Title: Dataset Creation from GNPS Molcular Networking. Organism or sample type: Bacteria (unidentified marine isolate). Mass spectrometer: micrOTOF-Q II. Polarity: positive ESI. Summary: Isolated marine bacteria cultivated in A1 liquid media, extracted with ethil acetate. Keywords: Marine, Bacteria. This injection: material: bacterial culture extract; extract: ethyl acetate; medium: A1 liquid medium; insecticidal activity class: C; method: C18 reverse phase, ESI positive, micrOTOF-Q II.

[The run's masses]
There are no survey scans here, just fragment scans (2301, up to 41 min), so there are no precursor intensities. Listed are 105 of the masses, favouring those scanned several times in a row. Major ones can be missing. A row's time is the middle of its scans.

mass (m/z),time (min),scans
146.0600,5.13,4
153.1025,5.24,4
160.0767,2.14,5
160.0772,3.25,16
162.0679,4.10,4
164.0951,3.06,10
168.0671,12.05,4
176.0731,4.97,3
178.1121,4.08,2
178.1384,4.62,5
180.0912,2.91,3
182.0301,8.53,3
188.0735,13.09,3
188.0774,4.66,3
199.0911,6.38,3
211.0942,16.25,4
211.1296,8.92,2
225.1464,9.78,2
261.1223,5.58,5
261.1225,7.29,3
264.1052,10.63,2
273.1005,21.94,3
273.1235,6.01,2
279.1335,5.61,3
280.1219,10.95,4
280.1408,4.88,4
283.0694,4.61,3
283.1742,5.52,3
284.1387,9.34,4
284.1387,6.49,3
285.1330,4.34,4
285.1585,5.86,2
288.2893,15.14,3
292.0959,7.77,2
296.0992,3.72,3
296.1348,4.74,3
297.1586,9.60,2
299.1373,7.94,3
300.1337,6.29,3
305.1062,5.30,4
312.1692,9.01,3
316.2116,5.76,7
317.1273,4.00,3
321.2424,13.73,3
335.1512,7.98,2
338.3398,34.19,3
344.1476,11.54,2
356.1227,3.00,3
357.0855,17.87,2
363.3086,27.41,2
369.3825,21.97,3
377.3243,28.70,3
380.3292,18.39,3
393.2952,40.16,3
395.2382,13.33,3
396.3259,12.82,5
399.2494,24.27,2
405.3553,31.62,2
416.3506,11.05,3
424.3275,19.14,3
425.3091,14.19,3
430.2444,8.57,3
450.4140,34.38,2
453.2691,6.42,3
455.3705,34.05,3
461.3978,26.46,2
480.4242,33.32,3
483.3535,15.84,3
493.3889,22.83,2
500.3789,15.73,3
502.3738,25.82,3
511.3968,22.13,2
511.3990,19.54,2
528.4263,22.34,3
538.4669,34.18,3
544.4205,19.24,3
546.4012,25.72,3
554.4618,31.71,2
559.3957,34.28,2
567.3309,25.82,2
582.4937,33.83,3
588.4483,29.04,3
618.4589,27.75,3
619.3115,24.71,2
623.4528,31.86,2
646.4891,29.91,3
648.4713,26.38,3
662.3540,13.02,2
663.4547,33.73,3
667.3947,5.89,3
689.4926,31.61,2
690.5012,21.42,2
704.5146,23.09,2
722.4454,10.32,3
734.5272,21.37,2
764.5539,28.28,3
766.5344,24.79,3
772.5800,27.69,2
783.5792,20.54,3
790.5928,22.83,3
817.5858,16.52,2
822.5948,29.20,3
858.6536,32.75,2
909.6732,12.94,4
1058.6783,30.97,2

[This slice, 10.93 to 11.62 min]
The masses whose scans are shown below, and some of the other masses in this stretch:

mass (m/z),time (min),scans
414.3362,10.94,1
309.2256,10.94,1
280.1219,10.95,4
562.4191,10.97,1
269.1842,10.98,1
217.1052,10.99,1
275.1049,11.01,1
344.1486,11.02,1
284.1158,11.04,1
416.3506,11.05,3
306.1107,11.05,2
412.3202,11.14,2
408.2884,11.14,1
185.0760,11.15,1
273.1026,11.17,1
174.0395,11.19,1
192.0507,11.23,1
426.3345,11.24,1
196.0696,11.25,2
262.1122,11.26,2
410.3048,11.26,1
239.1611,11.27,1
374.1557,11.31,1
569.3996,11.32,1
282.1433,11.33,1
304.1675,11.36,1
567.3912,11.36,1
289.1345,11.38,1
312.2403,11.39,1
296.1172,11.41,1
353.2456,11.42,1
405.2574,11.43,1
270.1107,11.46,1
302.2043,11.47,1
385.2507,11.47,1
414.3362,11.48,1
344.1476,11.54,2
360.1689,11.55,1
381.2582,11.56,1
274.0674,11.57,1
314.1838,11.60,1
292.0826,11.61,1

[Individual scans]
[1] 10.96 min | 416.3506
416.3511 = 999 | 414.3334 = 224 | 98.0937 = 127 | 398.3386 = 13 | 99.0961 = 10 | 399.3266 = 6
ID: Composition C27H46NO2+; not identified further.

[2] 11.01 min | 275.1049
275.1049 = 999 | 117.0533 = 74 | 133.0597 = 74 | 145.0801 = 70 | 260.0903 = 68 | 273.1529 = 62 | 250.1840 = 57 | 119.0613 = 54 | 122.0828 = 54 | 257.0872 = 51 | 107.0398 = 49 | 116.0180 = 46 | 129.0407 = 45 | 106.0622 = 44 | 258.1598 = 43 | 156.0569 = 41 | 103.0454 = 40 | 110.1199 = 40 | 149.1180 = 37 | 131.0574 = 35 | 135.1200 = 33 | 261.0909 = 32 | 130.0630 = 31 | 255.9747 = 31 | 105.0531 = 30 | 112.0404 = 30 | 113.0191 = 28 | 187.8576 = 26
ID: By mass alone: 117.0533 C5H9O3+, 112.0404 C5H6NO2+, 105.0531 C4H9O3+. Formula: undetermined. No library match.

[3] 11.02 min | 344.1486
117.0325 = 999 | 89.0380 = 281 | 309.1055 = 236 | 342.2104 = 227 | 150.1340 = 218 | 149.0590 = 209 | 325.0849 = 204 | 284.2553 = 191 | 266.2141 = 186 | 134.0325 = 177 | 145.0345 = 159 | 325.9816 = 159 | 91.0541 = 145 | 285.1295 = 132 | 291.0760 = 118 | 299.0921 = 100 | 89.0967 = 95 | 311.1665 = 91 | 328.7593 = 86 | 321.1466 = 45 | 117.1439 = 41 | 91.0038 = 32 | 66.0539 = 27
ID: Ion C19H22NO5+, likely [M+H]+ of C19H21NO5; structure open.

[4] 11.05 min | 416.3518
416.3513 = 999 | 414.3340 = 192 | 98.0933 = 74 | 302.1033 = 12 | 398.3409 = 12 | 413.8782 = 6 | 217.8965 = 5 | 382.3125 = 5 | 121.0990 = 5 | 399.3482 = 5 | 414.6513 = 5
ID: Composition C27H46NO2+; not identified further.

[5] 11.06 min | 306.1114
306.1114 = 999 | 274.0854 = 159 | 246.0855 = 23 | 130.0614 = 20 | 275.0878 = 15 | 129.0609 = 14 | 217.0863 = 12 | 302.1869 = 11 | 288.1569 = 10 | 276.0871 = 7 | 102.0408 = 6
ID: Losses from the precursor: CH4O to 274.0854. Assigned ions: 274.0854 C18H12NO2+, 217.0863 C13H13O3+. Ion formula probably C19H16NO3+. Estimated probability 0.51.

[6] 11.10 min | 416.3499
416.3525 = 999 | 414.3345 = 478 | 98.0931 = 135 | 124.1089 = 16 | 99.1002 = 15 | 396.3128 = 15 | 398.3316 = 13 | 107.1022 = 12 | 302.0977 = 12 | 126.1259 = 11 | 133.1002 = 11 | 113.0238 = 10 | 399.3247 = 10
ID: Composition C27H46NO2+; not identified further.

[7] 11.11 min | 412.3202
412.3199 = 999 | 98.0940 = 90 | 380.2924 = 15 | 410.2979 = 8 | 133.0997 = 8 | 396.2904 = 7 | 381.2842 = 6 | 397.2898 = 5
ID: Losses from the precursor: CH4O to 380.2924. Assigned ions: 396.2904 C26H38NO2+, 380.2924 C26H38NO+, 133.0997 C10H13+. Composition C27H42NO2+; not identified further.

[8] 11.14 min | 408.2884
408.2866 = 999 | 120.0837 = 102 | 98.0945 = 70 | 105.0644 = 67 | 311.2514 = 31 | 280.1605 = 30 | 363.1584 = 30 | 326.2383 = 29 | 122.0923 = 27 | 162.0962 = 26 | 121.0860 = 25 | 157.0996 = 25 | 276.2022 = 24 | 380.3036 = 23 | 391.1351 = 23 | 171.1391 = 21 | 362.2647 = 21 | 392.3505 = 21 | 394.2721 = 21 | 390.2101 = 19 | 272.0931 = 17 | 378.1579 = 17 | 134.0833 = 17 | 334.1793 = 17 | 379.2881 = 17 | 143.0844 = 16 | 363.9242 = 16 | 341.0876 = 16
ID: By mass alone: 171.1391 C10H19O2+, 98.0945 C6H12N+. Formula: undetermined. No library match.

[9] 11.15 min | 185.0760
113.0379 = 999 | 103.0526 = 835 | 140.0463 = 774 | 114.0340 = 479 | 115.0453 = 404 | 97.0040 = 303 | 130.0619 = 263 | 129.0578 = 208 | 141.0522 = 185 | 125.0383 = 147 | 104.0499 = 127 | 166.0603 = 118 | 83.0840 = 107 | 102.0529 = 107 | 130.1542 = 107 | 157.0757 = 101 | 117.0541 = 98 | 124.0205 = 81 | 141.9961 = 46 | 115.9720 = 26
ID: By mass alone: 83.0840 C6H11+. Formula: undetermined. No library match.

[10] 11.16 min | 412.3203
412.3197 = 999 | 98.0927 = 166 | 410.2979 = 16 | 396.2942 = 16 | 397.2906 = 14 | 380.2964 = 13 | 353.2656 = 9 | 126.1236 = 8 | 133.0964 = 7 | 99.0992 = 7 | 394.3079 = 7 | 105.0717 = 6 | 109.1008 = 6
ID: Composition C27H42NO2+; not identified further. A better scan would help confirm this.

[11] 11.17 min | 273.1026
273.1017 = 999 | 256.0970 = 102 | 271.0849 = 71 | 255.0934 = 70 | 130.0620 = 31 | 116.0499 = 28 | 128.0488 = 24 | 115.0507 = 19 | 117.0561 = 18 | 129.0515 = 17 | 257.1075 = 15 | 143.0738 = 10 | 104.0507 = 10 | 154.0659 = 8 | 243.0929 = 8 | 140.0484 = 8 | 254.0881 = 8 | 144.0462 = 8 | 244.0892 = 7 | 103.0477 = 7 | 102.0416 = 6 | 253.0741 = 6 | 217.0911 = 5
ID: Candidate ion formulas, none certain: C15H14FN2O2+ 0.71. Top candidate: [M+H]+ of C15H13FN2O2. Assuming C15H14FN2O2+: assigned ions: 255.0934 C15H12FN2O+, 243.0929 C14H12FN2O+, 144.0462 C6H7FNO2+, 115.0507 C4H7N2O2+. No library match.

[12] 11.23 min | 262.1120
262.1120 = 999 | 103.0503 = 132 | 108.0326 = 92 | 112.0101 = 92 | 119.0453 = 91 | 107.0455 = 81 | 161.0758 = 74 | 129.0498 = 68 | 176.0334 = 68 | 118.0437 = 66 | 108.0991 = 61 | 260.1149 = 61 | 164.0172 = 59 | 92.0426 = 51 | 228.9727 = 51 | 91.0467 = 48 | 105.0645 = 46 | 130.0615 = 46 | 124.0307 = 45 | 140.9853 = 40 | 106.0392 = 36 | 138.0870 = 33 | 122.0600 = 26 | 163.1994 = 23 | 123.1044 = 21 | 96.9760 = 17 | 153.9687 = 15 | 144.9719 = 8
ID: Ion formula probably C12H16N5S+. Another ion of the same compound would help confirm this.

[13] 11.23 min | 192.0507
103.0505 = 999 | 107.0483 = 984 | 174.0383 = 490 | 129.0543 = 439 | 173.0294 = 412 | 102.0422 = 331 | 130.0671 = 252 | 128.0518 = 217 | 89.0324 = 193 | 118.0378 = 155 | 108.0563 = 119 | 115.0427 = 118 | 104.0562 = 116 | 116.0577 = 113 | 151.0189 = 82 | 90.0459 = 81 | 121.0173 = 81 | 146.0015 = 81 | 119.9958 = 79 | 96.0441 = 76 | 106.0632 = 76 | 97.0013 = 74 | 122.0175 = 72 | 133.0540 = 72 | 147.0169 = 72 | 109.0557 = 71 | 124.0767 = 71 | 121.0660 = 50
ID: Losses from the precursor: H2O to 174.0383. Formula: undetermined. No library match.

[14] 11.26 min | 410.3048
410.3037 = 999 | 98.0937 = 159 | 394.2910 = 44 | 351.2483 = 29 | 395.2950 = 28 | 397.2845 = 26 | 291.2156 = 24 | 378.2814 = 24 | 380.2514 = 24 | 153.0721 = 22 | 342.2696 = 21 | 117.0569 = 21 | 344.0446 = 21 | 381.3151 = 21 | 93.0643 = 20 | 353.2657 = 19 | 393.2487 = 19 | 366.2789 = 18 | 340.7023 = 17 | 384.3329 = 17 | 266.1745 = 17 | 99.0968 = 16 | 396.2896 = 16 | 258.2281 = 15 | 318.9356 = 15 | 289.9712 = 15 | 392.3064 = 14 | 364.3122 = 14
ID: Composition C27H40NO2+; not identified further. A better scan would help confirm this.

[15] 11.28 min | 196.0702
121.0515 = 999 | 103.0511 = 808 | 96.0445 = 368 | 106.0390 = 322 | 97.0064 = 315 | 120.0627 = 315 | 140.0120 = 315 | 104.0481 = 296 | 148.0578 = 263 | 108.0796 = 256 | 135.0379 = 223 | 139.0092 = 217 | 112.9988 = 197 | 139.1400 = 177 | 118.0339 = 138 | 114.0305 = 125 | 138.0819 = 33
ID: Candidate ion formulas, none certain: C8H10N3O3+ 0.16. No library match.

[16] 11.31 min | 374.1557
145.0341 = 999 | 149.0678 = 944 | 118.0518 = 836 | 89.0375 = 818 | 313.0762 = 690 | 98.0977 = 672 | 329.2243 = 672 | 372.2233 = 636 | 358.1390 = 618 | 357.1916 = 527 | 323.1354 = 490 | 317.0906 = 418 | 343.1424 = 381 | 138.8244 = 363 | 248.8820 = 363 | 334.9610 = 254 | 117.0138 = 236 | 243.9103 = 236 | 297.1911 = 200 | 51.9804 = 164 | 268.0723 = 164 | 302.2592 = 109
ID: Ion formula probably C20H24NO6+. A better scan would help confirm this.

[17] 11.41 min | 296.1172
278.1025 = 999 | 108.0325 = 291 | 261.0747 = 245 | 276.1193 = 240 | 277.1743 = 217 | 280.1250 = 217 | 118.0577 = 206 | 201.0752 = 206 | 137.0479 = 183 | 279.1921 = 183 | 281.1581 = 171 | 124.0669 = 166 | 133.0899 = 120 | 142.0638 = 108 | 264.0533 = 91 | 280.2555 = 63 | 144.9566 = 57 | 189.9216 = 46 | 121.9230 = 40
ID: Losses from the precursor: H2O to 278.1025. Peaks explained: 278.1025 C14H17ClN3O+, 261.0747 C14H14ClN2O+, 137.0479 C4H10ClN2O+. Ion formula probably C14H19ClN3O2+. Estimated probability 0.51.
Chance of each structure for C14H18ClN3O2 [M+H]+:
- Cn1c(CCCC(=O)O)nc2cc(NCCCl)ccc21, p=44%
- not listed, p=56%

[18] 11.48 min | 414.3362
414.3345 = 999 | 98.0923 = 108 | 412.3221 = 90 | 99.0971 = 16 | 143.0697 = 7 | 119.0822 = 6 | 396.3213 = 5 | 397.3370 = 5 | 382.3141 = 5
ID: Composition C27H44NO2+; not identified further.

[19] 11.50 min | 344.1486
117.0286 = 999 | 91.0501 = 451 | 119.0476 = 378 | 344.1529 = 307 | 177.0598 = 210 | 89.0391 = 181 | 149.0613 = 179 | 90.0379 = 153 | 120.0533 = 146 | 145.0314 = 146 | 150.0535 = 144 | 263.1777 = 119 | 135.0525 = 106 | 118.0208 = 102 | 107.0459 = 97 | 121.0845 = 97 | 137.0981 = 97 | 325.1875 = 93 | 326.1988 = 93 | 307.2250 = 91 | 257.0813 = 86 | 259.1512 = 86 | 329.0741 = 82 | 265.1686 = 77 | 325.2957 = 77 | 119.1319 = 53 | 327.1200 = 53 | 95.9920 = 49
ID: Assigned product ions: 119.0476 C8H7O+, 89.0391 C7H5+. Composition C19H22NO5+; not identified further. Much of the strong signal is not assigned to this ion.

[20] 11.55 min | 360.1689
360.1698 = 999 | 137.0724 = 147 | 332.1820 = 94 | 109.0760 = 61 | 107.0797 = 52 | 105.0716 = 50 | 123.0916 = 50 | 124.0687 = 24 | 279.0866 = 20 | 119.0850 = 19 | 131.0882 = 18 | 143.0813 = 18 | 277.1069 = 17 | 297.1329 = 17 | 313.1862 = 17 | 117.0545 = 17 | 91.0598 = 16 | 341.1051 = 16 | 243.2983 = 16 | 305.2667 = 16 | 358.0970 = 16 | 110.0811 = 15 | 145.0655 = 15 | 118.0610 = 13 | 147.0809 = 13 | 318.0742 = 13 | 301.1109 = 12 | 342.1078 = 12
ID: By mass alone: 123.0916 C7H11N2+, 107.0797 C3H11N2O2+. Formula: undetermined. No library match.

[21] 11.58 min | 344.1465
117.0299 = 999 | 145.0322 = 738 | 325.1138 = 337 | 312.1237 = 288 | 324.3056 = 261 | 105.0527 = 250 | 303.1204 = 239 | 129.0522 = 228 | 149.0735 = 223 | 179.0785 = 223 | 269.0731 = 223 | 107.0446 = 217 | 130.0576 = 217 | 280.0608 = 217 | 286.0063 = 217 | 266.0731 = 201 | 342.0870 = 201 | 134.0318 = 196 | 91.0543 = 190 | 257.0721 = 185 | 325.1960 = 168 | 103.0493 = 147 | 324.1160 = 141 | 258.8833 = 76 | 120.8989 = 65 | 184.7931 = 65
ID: Composition C19H22NO5+; not identified further. A better scan would help confirm this. Much of the strong signal is not assigned to this ion.

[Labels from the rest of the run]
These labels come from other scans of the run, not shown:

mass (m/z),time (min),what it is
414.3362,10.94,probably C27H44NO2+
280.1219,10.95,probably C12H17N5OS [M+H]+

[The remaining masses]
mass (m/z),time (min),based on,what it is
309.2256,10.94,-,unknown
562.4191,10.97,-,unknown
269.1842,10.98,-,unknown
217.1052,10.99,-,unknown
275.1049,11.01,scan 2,unknown
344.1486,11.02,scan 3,probably C19H21NO5 [M+H]+
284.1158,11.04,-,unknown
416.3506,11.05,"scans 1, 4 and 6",probably C27H46NO2+
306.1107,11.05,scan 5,tentatively C19H16NO3+
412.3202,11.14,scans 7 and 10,probably C27H42NO2+
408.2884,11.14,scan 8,unknown
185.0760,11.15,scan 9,unknown
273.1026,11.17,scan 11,unknown
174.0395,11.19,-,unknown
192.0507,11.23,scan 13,unknown
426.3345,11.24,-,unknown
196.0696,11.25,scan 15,unknown
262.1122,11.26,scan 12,tentatively C12H16N5S+
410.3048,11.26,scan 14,probably C27H40NO2+
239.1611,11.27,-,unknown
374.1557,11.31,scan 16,tentatively C20H24NO6+
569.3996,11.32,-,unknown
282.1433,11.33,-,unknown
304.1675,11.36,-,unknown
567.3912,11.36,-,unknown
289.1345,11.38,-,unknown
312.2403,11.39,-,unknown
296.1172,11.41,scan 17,tentatively C14H19ClN3O2+
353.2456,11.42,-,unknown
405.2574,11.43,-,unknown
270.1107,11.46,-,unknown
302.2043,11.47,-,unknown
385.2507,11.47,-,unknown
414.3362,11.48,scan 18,probably C27H44NO2+
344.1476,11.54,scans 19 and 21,probably C19H22NO5+ (the spectrum may be mixed)
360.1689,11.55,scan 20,unknown
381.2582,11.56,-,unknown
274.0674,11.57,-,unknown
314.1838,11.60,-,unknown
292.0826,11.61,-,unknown